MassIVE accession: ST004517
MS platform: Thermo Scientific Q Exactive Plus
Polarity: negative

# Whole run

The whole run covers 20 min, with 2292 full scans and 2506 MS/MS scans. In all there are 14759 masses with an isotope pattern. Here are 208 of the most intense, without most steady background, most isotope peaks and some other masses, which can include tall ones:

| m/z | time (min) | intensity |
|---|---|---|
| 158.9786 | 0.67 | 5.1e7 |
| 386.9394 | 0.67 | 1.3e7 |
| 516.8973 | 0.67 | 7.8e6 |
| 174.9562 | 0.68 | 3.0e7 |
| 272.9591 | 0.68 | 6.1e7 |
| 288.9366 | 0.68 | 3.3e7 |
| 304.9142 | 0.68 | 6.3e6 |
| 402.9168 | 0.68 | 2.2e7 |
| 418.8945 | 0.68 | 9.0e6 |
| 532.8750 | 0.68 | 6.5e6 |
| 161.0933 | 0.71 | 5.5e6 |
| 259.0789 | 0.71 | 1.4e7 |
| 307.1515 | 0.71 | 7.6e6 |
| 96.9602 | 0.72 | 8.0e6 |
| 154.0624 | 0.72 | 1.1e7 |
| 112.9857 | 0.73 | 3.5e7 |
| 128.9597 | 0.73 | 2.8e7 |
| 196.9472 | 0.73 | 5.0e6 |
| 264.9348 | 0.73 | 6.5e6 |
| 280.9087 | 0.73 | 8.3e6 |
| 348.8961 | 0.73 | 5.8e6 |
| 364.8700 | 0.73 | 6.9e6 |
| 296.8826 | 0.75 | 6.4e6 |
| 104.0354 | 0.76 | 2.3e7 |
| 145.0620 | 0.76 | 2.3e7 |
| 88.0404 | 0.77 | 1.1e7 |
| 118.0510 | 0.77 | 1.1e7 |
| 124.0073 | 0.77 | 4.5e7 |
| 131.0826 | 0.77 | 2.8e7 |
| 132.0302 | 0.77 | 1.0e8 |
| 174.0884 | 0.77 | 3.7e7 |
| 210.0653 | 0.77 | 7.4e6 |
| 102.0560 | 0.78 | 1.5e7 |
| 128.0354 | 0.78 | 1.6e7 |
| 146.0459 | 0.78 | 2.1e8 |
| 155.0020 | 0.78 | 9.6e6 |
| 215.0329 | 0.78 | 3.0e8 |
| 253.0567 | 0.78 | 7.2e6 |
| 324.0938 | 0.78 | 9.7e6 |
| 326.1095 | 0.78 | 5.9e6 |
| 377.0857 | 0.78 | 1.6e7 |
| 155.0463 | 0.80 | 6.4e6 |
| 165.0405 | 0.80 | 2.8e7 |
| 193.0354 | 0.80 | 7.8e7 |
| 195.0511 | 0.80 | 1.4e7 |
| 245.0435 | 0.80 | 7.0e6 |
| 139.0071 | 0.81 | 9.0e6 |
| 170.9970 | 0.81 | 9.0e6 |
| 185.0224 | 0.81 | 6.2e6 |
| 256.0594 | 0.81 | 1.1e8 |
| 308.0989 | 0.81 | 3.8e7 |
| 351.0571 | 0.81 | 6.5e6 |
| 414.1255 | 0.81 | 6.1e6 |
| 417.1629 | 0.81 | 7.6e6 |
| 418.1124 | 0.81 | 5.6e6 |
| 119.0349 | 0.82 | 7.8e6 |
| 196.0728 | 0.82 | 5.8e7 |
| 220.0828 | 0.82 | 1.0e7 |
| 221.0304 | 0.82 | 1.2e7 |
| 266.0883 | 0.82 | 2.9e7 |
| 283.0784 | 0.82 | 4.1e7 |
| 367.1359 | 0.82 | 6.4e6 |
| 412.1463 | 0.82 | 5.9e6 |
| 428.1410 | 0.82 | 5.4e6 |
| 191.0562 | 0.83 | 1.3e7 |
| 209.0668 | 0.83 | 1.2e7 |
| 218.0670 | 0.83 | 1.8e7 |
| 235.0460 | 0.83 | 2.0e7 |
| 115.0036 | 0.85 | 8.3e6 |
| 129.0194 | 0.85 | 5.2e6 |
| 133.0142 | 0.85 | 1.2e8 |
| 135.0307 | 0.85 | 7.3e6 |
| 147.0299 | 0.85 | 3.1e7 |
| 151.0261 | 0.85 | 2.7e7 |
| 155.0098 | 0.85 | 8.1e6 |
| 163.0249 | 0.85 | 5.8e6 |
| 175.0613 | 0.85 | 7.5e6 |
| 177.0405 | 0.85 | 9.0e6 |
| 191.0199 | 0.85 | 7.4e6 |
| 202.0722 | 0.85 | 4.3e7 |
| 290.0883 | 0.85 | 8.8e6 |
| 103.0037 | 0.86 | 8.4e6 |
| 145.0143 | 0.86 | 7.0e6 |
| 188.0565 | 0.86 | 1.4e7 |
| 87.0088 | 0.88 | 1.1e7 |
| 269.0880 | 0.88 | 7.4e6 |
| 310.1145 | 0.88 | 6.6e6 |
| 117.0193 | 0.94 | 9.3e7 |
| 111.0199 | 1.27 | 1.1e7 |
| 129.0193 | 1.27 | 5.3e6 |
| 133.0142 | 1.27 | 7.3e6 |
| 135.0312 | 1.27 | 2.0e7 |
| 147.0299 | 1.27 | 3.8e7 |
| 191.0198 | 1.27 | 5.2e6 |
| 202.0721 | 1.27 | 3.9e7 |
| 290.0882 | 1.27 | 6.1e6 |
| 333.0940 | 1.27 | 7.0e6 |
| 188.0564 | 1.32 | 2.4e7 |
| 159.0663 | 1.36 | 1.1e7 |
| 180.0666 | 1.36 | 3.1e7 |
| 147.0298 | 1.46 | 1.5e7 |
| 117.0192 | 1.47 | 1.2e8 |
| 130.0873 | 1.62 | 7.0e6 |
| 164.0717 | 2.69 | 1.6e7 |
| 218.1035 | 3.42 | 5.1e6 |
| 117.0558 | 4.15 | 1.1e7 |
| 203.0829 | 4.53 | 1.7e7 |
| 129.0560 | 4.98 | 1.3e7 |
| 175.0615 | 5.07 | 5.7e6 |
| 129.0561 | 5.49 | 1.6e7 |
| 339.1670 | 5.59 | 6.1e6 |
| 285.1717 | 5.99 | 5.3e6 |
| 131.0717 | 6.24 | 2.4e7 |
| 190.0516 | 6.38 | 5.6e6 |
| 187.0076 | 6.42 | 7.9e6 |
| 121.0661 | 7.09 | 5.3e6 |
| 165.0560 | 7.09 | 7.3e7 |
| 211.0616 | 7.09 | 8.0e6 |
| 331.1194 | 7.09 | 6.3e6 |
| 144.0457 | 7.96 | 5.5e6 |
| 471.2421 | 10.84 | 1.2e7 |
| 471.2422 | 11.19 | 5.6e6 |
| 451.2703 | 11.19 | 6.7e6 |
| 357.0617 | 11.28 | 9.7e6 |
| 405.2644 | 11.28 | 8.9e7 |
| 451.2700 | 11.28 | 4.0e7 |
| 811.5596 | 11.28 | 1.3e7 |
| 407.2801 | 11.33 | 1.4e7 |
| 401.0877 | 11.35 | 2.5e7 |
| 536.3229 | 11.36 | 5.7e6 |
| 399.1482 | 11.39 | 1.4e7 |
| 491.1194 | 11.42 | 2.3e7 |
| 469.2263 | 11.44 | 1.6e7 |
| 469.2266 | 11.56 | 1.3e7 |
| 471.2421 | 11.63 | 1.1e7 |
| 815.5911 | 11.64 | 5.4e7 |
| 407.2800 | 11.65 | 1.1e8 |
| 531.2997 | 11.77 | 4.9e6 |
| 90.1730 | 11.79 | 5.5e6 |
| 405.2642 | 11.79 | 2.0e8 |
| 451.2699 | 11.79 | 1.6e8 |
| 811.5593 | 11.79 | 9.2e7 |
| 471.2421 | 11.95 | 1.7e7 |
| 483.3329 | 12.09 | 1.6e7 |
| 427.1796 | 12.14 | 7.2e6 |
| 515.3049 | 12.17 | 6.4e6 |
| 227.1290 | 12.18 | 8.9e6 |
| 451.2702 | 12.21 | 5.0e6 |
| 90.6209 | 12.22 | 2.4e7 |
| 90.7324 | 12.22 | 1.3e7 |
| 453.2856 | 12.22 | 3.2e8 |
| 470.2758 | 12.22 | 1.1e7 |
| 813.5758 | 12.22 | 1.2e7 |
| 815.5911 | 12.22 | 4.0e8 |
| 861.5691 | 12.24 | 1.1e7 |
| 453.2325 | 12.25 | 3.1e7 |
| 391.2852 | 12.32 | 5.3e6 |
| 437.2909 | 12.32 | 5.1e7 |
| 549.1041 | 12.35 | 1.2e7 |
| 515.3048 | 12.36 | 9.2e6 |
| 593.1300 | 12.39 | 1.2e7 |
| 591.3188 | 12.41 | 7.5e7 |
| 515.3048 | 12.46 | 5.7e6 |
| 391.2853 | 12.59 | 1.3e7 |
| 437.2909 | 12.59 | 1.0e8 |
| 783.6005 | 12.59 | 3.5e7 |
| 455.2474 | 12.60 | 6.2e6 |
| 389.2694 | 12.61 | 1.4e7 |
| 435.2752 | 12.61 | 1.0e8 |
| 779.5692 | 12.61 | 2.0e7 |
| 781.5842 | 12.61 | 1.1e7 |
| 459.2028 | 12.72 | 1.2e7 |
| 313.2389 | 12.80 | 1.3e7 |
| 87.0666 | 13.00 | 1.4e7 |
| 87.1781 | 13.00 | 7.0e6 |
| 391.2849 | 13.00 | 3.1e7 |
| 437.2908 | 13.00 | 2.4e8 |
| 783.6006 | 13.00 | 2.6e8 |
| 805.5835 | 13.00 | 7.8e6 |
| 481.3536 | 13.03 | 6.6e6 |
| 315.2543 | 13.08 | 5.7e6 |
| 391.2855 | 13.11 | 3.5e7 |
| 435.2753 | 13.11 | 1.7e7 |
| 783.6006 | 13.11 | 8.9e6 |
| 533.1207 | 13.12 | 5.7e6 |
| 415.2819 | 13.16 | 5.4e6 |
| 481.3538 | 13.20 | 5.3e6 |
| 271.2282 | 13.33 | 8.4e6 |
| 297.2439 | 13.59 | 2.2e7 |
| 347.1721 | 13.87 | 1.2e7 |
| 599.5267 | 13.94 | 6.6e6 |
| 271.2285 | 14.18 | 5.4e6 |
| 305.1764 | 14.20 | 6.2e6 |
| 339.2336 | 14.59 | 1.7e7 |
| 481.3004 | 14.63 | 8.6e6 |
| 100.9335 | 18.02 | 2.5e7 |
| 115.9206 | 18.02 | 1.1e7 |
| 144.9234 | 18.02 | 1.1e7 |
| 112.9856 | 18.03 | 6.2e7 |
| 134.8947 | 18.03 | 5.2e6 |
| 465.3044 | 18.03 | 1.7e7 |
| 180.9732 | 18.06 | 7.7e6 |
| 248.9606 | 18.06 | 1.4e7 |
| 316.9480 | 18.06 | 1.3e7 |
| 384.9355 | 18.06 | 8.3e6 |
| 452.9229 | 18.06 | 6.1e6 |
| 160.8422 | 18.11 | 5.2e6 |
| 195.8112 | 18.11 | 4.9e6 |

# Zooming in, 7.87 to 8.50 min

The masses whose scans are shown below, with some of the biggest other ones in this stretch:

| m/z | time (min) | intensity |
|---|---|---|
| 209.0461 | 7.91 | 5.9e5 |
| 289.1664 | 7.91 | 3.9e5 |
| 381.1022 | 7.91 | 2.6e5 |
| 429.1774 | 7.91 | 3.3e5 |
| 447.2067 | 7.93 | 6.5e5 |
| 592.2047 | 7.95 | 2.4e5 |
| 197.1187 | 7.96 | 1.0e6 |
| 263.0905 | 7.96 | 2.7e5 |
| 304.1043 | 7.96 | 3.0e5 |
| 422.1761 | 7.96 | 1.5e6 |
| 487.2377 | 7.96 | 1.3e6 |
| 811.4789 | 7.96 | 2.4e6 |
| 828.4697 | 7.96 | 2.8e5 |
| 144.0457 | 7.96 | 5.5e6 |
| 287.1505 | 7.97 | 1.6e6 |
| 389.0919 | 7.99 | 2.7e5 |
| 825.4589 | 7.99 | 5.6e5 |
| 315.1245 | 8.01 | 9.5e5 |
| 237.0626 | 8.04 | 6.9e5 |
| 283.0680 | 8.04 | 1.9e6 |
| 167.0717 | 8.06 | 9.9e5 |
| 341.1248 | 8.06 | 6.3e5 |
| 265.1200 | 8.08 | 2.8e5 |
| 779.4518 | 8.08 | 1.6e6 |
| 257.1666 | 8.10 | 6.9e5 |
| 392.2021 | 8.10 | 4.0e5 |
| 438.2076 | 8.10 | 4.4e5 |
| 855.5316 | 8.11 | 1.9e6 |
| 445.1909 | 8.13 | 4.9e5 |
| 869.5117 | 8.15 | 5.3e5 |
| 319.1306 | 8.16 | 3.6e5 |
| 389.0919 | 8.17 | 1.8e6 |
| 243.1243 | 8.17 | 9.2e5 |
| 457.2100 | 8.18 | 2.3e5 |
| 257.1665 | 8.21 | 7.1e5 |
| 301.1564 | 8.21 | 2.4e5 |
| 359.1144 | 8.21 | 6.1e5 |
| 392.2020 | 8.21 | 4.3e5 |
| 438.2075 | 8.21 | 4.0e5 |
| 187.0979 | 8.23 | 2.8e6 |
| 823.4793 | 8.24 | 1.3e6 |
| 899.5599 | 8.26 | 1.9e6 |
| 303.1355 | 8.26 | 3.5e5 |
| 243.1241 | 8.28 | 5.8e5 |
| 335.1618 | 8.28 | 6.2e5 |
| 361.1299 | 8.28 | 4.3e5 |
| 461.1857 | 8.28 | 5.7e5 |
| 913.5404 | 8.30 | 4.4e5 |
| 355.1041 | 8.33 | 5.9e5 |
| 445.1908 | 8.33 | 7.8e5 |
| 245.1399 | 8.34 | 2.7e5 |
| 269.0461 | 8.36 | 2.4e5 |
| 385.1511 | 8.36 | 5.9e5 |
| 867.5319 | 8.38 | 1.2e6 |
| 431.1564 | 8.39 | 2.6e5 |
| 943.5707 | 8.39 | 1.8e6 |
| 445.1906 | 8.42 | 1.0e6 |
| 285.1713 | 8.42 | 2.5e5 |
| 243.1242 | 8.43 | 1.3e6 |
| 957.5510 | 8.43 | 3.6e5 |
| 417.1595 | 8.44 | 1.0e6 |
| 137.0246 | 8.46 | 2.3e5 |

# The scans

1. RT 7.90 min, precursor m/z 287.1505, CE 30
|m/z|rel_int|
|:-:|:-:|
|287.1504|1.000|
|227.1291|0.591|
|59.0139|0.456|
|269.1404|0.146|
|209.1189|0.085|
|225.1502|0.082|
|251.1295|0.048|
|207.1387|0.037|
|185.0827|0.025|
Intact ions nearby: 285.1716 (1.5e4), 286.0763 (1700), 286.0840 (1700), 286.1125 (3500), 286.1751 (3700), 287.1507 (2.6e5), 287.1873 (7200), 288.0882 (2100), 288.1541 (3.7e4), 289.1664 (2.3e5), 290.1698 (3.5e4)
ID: The ion is C14H23O6-.
Peak assignments: m/z 287.1504 precursor | m/z 269.1404 C14H21O5- | m/z 251.1295 C14H19O4- | m/z 227.1291 C12H19O4- | m/z 225.1502 C13H21O3- | m/z 209.1189 C12H17O3- | m/z 207.1387 C13H19O2- | m/z 185.0827 C9H13O4- | m/z 59.0139 C2H3O2-

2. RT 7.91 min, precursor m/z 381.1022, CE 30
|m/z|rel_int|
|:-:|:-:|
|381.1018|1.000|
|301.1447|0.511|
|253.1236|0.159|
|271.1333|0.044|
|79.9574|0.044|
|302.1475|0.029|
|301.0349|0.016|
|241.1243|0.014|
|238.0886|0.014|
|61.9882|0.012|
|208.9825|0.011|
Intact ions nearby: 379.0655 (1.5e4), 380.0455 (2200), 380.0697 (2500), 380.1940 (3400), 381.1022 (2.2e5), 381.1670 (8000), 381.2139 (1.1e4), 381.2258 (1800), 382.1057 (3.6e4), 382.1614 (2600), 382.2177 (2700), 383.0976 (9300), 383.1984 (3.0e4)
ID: Ion C18H21O7S-, likely [M-H]- of C18H22O7S; structure open.
Peak assignments: m/z 381.1018 precursor | m/z 301.1447 C18H21O4- | m/z 271.1333 C17H19O3- | m/z 253.1236 C17H17O2-

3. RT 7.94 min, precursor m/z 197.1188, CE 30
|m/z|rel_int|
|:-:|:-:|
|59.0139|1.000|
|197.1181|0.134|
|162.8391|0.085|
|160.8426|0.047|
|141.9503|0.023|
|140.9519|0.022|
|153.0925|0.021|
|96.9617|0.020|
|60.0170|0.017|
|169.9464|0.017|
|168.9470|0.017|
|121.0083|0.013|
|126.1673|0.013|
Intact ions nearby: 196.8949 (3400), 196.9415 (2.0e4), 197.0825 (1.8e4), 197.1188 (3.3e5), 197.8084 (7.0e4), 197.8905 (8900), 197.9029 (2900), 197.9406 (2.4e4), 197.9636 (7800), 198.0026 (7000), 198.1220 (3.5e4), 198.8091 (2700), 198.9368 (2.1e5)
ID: The ion is C11H17O3-. Possibly formed in the source.
Peak assignments: m/z 197.1181 precursor | m/z 59.0139 C2H3O2-

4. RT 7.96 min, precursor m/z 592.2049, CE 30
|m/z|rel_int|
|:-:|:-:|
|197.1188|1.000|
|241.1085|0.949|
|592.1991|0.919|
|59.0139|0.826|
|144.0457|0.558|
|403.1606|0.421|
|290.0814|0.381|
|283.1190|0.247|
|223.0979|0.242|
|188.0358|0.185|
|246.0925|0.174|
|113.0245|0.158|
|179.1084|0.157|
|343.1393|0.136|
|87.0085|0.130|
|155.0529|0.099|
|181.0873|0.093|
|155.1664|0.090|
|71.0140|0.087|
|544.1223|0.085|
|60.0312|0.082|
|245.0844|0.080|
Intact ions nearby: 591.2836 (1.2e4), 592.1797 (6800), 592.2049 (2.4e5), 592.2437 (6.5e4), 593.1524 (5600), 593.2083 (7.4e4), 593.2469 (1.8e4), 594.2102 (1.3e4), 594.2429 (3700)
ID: Formula candidates: C28H34NO13- 0.85. If right, neutral C28H35NO13, [M-H]-. If C28H34NO13-: assigned ions: 403.1606 C18H27O10-, 343.1393 C16H23O8-, 290.0814 C18H12NO3-, 283.1190 C14H19O6-, 246.0925 C17H12NO-, 241.1085 C12H17O5-, 223.0979 C12H15O4-, 197.1188 C11H17O3-, 188.0358 C10H6NO3-, 181.0873 C10H13O3-, 179.1084 C11H15O2-, 144.0457 C9H6NO-, 113.0245 C5H5O3-, 87.0085 C3H3O3-, 71.0140 C3H3O2-, 59.0139 C2H3O2-. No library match.

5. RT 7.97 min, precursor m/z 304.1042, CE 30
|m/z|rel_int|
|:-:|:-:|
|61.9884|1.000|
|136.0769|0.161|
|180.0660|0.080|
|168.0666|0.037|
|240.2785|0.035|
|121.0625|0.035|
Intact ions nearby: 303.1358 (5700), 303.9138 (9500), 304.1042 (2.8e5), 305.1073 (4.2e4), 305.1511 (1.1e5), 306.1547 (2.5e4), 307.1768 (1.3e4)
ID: Best ion formula, uncertain: C12H18NO8-.
Peak assignments: m/z 180.0660 C9H10NO3- | m/z 136.0769 C8H10NO-

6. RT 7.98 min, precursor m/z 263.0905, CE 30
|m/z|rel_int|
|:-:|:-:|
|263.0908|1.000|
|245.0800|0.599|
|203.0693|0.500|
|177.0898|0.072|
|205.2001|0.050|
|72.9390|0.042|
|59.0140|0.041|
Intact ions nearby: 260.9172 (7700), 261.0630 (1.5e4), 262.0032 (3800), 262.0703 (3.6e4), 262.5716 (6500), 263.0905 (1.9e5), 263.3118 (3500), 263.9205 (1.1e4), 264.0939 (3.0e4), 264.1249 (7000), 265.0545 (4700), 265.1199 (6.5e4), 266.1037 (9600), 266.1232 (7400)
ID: Ion C12H16NaO5-, likely [M+Na-2H]- of C12H18O5; structure open. Another ion of the same compound would help confirm this.
Peak assignments: m/z 263.0908 precursor | m/z 245.0800 C12H14NaO4- | m/z 203.0693 C10H12NaO3- | m/z 177.0898 C9H14NaO2- | m/z 59.0140 C2H3O2-

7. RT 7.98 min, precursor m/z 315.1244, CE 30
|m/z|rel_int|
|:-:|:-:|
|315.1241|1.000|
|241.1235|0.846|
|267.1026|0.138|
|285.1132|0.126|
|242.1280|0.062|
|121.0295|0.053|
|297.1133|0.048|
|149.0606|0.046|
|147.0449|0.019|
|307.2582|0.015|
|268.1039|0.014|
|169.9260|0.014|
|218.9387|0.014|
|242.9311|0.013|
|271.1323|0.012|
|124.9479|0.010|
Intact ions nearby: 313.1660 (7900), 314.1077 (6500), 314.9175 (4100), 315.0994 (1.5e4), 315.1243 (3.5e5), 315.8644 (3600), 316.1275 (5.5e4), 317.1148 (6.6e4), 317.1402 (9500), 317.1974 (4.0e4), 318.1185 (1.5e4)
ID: Ion C18H19O5-, likely [M-H]- of C18H20O5; structure open.
Peak assignments: m/z 315.1241 precursor | m/z 297.1133 C18H17O4- | m/z 285.1132 C17H17O4- | m/z 267.1026 C17H15O3- | m/z 241.1235 C16H17O2- | m/z 149.0606 C9H9O2- | m/z 121.0295 C7H5O2-

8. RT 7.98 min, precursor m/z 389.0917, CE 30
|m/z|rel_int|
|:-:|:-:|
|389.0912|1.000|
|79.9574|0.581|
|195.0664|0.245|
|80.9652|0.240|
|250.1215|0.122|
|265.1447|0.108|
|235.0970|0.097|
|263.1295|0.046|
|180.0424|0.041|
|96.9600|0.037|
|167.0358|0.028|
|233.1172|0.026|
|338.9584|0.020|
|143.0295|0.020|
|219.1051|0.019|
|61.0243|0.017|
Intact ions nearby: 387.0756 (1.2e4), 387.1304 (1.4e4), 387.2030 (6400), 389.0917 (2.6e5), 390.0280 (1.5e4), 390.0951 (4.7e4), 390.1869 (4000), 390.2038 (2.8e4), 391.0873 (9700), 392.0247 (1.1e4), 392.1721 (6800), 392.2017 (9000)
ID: Best ion formula, uncertain: C16H21O9S-.
Peak assignments: m/z 389.0912 precursor | m/z 265.1447 C15H21O4- | m/z 263.1295 C15H19O4- | m/z 250.1215 C14H18O4-• | m/z 235.0970 C13H15O4- | m/z 233.1172 C14H17O3- | m/z 195.0664 C10H11O4- | m/z 167.0358 C8H7O4- | m/z 96.9600 HO4S- | m/z 80.9652 HO3S-

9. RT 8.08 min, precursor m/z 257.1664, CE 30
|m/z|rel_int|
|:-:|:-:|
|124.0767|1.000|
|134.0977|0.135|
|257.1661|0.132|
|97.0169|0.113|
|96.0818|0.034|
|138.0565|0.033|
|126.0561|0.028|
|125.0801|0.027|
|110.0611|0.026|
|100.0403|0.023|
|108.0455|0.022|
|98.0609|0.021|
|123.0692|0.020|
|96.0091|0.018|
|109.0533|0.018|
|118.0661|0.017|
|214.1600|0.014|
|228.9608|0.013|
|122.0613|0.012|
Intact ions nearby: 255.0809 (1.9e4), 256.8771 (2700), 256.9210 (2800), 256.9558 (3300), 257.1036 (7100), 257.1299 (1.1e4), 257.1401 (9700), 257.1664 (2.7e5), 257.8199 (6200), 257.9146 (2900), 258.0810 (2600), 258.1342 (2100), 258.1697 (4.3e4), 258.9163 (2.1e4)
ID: Best ion formula, uncertain: C16H21N2O-.
Peak assignments: m/z 257.1661 precursor | m/z 134.0977 C9H12N- | m/z 124.0767 C7H10NO-

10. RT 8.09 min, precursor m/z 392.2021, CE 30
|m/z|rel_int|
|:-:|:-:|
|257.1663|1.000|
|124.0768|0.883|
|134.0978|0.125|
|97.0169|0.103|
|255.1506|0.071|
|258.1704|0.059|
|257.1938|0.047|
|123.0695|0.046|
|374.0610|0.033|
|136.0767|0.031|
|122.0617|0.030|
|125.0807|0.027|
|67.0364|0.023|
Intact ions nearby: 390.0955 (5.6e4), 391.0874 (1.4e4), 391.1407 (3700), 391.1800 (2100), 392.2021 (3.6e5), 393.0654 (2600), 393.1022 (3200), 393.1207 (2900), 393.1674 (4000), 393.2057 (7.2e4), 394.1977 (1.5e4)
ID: Formula candidates: C20H30N3O3S- 0.76. If right, neutral C20H31N3O3S, [M-H]-. If C20H30N3O3S-: assigned product ions: 257.1663 C16H21N2O-, 255.1506 C16H19N2O-, 134.0978 C9H12N-, 124.0768 C7H10NO-. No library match.

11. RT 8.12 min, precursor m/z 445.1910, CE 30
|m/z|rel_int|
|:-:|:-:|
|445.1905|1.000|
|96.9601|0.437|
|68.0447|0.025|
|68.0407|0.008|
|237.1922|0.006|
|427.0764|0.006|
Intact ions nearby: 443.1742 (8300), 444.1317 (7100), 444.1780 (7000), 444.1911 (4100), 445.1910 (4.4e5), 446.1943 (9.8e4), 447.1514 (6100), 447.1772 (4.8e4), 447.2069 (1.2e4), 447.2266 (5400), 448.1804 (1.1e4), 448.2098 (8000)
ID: Formula candidates: C21H33O8S- 0.10. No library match.

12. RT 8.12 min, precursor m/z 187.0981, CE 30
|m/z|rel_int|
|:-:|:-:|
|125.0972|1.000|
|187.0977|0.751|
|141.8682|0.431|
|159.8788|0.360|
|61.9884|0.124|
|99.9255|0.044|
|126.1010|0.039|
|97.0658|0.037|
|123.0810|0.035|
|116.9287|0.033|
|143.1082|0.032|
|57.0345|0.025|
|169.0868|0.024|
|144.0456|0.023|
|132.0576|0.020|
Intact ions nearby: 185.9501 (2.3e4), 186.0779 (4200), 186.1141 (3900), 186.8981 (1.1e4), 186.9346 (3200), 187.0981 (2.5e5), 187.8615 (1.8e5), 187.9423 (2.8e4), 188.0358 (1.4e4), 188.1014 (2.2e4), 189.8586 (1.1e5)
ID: The ion is C9H15O4-.
Peak assignments: m/z 187.0977 precursor | m/z 125.0972 C8H13O-

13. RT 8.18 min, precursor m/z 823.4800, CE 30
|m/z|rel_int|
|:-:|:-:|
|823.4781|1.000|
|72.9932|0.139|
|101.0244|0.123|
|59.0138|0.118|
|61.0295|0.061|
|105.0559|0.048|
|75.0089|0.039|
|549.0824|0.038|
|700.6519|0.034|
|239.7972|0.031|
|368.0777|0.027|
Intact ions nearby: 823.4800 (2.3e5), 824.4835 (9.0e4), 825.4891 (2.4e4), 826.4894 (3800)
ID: No formula scored well. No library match.

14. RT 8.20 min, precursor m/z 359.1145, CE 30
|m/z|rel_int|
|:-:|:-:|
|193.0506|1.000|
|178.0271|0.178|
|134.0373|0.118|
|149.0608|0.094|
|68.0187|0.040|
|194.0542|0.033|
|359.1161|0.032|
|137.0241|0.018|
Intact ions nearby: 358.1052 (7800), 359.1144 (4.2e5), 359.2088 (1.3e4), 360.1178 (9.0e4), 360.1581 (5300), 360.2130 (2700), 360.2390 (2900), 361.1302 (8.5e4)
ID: Ion C19H19O7-, likely [M-H]- of C19H20O7; structure open.
Peak assignments: m/z 359.1161 precursor | m/z 193.0506 C10H9O4- | m/z 178.0271 C9H6O4-• | m/z 149.0608 C9H9O2- | m/z 134.0373 C8H6O2-•

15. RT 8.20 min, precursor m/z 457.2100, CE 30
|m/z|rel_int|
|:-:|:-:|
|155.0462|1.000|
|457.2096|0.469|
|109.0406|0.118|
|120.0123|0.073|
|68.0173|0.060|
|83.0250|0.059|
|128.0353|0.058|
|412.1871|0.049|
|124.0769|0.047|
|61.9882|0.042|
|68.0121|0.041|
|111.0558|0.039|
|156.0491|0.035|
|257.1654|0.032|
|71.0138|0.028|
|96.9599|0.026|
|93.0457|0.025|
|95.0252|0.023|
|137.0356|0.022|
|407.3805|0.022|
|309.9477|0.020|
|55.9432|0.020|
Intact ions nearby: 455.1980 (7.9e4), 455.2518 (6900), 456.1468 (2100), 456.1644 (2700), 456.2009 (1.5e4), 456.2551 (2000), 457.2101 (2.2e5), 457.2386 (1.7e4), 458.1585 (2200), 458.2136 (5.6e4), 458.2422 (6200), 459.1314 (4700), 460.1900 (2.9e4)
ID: Best ion formula, uncertain: C23H29N4O6-.
Peak assignments: m/z 457.2096 precursor | m/z 412.1871 C22H26N3O5- | m/z 155.0462 C6H7N2O3- | m/z 128.0353 C5H6NO3- | m/z 124.0769 C7H10NO- | m/z 109.0406 C5H5N2O- | m/z 83.0250 C3H3N2O-

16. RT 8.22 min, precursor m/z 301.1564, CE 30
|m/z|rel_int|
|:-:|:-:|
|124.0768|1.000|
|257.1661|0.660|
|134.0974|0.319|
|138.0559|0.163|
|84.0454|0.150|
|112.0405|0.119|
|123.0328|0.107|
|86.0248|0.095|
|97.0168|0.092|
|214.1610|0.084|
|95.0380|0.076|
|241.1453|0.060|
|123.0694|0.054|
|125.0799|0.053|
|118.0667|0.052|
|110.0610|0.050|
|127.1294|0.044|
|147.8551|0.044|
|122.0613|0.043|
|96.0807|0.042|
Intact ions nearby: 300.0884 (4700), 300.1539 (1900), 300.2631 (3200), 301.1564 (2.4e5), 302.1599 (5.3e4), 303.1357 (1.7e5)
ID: The ion is C17H21N2O3-.
Peak assignments: m/z 257.1661 C16H21N2O- | m/z 214.1610 C15H20N- | m/z 138.0559 C7H8NO2- | m/z 134.0974 C9H12N- | m/z 124.0768 C7H10NO- | m/z 123.0328 C6H5NO2-• | m/z 122.0613 C7H8NO- | m/z 118.0667 C8H8N- | m/z 112.0405 C5H6NO2- | m/z 110.0610 C6H8NO- | m/z 86.0248 C3H4NO2- | m/z 84.0454 C4H6NO-

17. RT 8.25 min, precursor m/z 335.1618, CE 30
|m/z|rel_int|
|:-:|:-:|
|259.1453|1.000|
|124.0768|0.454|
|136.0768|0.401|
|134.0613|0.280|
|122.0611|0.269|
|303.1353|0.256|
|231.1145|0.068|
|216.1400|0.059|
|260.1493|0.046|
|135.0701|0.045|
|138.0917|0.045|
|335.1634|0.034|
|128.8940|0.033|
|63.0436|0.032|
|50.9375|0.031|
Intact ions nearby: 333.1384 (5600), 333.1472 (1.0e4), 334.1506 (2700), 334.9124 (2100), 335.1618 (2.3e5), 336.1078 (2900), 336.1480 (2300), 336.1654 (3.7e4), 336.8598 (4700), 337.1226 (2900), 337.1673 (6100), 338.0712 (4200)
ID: Ion C17H23N2O5-, likely [M-H]- of C17H24N2O5; structure open.
Peak assignments: m/z 335.1634 precursor | m/z 303.1353 C16H19N2O4- | m/z 259.1453 C15H19N2O2- | m/z 231.1145 C13H15N2O2- | m/z 216.1400 C14H18NO- | m/z 138.0917 C8H12NO- | m/z 136.0768 C8H10NO- | m/z 134.0613 C8H8NO- | m/z 124.0768 C7H10NO- | m/z 122.0611 C7H8NO-

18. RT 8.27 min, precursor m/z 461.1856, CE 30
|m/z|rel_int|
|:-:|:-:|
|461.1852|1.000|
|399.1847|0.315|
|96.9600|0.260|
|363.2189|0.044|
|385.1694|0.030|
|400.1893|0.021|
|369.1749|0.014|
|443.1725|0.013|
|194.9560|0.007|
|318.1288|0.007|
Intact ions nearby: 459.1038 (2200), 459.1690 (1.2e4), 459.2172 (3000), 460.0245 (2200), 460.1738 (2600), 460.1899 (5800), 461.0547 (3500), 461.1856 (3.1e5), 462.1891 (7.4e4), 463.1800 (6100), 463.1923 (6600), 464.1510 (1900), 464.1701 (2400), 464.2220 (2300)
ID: Ion C21H33O9S-, likely [M-H]- of C21H34O9S; structure open. Class: Steroids and steroid derivatives.
Peak assignments: m/z 461.1852 precursor | m/z 443.1725 C21H31O8S- | m/z 399.1847 C20H31O6S- | m/z 385.1694 C19H29O6S- | m/z 369.1749 C19H29O5S- | m/z 363.2189 C21H31O5- | m/z 96.9600 HO4S-

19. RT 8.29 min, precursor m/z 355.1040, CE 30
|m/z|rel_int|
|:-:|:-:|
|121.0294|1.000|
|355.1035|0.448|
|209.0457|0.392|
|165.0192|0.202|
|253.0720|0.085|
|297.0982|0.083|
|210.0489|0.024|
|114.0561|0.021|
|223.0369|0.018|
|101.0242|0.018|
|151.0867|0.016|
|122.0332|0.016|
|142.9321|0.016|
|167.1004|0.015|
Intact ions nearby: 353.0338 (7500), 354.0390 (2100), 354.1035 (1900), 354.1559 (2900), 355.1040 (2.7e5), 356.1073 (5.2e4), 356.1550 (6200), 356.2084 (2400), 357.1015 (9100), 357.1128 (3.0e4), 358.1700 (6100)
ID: Ion C16H19O9-, likely [M-H]- of C16H20O9; structure open. Class: Benzene and substituted derivatives.
Ranked candidates for C16H20O9 [M-H]-: 14% O=C(O)COCCOCCOC(=O)c1ccc(C(=O)OCCO)cc1 (in silico) | 86% not listed
Peak assignments: m/z 355.1035 precursor | m/z 297.0982 C14H17O7- | m/z 253.0720 C12H13O6- | m/z 209.0457 C10H9O5- | m/z 165.0192 C8H5O4- | m/z 121.0294 C7H5O2-

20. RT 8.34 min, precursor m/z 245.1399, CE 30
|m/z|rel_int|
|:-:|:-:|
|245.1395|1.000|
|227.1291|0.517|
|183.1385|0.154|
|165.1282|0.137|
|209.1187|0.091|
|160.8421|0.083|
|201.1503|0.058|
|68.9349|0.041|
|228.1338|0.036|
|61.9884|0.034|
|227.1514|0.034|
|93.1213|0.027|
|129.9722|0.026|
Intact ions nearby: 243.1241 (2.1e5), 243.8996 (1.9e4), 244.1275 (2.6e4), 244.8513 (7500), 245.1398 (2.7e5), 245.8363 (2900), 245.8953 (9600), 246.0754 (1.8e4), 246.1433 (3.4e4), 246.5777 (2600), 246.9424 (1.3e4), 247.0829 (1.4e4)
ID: Tentatively 5-hydroxydodecanedioic acid, O=C(O)CCCCCCC(O)CCCC(=O)O or a related isomer (C12H22O5, [M-H]-).
Ranked candidates for C12H22O5 [M-H]-: 20% 5-hydroxydodecanedioic acid, O=C(O)CCCCCCC(O)CCCC(=O)O | 16% 6-hydroxydodecanedioic acid, O=C(O)CCCCCC(O)CCCCC(=O)O | 6% 4-hydroxydodecanedioic acid, O=C(O)CCCCCCCC(O)CCC(=O)O (in silico) | 58% not listed
Peak assignments: m/z 245.1395 precursor | m/z 227.1291 C12H19O4- | m/z 209.1187 C12H17O3- | m/z 201.1503 C11H21O3- | m/z 183.1385 C11H19O2- | m/z 165.1282 C11H17O-

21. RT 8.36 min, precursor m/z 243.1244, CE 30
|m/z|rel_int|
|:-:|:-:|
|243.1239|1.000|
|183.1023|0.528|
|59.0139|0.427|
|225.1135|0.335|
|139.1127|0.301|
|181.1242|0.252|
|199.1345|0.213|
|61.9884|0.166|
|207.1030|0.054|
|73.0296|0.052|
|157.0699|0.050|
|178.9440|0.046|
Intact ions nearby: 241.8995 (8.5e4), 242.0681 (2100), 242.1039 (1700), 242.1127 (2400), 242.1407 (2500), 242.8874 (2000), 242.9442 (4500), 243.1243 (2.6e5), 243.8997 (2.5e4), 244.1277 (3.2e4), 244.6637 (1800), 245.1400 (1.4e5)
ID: The ion is C12H19O5-.
Peak assignments: m/z 243.1239 precursor | m/z 225.1135 C12H17O4- | m/z 207.1030 C12H15O3- | m/z 199.1345 C11H19O3- | m/z 183.1023 C10H15O3- | m/z 181.1242 C11H17O2- | m/z 139.1127 C9H15O- | m/z 73.0296 C3H5O2- | m/z 59.0139 C2H3O2-

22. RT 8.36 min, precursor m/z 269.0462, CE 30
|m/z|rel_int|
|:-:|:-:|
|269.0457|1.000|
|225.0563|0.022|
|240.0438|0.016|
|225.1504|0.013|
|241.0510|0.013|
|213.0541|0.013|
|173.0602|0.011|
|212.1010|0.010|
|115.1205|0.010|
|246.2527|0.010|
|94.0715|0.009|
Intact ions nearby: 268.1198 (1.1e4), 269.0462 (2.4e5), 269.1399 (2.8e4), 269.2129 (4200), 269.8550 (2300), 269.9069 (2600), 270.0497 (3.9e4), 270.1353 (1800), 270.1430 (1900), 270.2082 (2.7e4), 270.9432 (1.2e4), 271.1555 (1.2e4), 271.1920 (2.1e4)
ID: Ion C15H9O5-, likely [M-H]- of C15H10O5; structure open.

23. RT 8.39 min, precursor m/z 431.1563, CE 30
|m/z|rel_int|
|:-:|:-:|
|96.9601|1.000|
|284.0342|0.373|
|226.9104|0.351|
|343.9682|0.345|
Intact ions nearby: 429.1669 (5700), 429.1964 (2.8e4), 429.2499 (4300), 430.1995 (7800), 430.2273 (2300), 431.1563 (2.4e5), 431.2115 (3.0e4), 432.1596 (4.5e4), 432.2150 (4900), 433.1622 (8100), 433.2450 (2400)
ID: The ion is C19H27O11-. Another ion of the same compound would help confirm this.

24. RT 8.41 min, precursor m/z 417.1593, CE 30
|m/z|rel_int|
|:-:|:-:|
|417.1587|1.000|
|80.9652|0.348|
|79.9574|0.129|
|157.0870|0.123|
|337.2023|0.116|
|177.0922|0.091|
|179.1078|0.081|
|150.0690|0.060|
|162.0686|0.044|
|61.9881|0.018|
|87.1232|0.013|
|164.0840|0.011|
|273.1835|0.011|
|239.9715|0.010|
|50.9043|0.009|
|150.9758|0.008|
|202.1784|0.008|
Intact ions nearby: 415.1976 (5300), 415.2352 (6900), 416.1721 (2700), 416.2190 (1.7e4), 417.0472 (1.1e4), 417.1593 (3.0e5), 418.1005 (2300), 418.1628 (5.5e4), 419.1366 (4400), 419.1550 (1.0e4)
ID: Ion C19H29O8S-, likely [M-H]- of C19H30O8S; structure open.
Peak assignments: m/z 417.1587 precursor | m/z 337.2023 C19H29O5- | m/z 179.1078 C11H15O2- | m/z 177.0922 C11H13O2- | m/z 162.0686 C10H10O2-• | m/z 157.0870 C8H13O3- | m/z 150.0690 C9H10O2-• | m/z 80.9652 HO3S-

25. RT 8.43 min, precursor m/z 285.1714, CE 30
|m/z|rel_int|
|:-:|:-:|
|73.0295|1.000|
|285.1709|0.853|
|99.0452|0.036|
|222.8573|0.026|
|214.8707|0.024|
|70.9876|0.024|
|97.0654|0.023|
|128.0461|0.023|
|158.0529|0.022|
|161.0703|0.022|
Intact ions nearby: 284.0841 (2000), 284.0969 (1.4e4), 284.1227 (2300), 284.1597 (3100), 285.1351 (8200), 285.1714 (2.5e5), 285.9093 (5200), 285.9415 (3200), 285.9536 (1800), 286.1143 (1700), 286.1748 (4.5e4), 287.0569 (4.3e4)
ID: Best ion formula, uncertain: C15H25O5-.
Peak assignments: m/z 285.1709 precursor | m/z 73.0295 C3H5O2-

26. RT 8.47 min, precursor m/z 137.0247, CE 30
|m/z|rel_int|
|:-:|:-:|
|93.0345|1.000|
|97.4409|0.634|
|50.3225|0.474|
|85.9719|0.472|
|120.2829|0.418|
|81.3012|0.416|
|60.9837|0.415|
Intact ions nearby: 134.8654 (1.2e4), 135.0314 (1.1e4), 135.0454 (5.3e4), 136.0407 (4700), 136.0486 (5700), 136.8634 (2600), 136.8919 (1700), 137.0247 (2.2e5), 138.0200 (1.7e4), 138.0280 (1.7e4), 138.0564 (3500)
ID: Ion C7H5O3-, likely [M-H]- of C7H6O3; structure open. Much of the strong signal is not assigned to this ion.

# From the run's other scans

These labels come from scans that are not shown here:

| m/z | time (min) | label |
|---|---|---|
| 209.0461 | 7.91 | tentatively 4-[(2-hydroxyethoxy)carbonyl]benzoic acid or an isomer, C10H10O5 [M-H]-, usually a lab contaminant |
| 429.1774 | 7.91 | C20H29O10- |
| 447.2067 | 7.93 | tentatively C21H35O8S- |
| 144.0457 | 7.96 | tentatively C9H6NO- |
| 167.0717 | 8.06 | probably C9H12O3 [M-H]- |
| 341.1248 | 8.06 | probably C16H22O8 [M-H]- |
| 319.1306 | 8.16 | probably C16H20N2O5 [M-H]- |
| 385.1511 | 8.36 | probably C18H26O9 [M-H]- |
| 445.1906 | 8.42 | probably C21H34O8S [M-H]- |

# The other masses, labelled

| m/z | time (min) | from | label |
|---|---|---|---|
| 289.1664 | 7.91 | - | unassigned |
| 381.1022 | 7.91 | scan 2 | probably C18H22O7S [M-H]- |
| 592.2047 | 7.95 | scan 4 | unassigned |
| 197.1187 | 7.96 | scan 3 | probably C11H17O3- |
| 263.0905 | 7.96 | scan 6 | probably C12H18O5 [M+Na-2H]- |
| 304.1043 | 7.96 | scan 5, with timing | probably [M+NO3]- of the molecule that gives 263.0905 (C12H18O5) |
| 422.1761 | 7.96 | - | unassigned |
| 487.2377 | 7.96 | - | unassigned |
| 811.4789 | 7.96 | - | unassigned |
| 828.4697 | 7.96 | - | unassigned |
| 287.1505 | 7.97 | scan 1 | C14H23O6- |
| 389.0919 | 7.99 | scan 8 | tentatively C16H21O9S- |
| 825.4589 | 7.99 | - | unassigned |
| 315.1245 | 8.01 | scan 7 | probably C18H20O5 [M-H]- |
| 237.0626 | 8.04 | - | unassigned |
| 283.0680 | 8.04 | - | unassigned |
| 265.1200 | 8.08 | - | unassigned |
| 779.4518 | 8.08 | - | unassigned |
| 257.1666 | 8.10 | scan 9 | tentatively C16H21N2O- |
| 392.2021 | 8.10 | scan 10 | unassigned |
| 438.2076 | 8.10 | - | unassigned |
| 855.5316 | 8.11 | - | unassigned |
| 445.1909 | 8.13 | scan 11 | unassigned |
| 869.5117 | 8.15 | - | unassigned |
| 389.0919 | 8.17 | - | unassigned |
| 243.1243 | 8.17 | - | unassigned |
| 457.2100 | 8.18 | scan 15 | tentatively C23H29N4O6- |
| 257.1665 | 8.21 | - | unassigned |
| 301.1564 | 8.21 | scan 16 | C17H21N2O3- |
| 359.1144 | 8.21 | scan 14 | probably C19H20O7 [M-H]- |
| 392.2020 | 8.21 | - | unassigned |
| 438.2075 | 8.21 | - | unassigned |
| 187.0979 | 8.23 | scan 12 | C9H15O4- |
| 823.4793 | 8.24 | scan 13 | unassigned |
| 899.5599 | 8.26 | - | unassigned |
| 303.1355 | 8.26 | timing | probably an in-source fragment of the molecule that gives 335.1618 (C17H24N2O5) |
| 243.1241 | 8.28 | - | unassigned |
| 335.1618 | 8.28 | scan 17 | probably C17H24N2O5 [M-H]- |
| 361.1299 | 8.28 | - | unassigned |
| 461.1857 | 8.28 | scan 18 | probably C21H34O9S [M-H]- |
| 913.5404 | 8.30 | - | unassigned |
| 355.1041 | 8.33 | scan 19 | probably C16H20O9 [M-H]- |
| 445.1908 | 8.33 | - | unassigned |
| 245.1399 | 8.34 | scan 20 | tentatively 5-hydroxydodecanedioic acid or an isomer, C12H22O5 [M-H]- |
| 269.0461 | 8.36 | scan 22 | probably C15H10O5 [M-H]- |
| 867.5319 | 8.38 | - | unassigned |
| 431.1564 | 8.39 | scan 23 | probably C19H27O11- |
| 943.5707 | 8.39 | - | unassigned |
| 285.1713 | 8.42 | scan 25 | tentatively C15H25O5- |
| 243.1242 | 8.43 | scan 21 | C12H19O5- |
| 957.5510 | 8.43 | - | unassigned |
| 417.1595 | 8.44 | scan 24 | probably C19H30O8S [M-H]- |
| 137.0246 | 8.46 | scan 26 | probably C7H6O3 [M-H]- (the spectrum may be mixed) |

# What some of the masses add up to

- At 7.96 min, 2 masses probably come from one molecule, C12H18O5: 263.0905 [M+Na-2H]- and 304.1043 [M+NO3]-.
- At 8.28 min, 2 masses probably come from one molecule, C17H24N2O5: 335.1618 [M-H]- and 303.1355 fragment.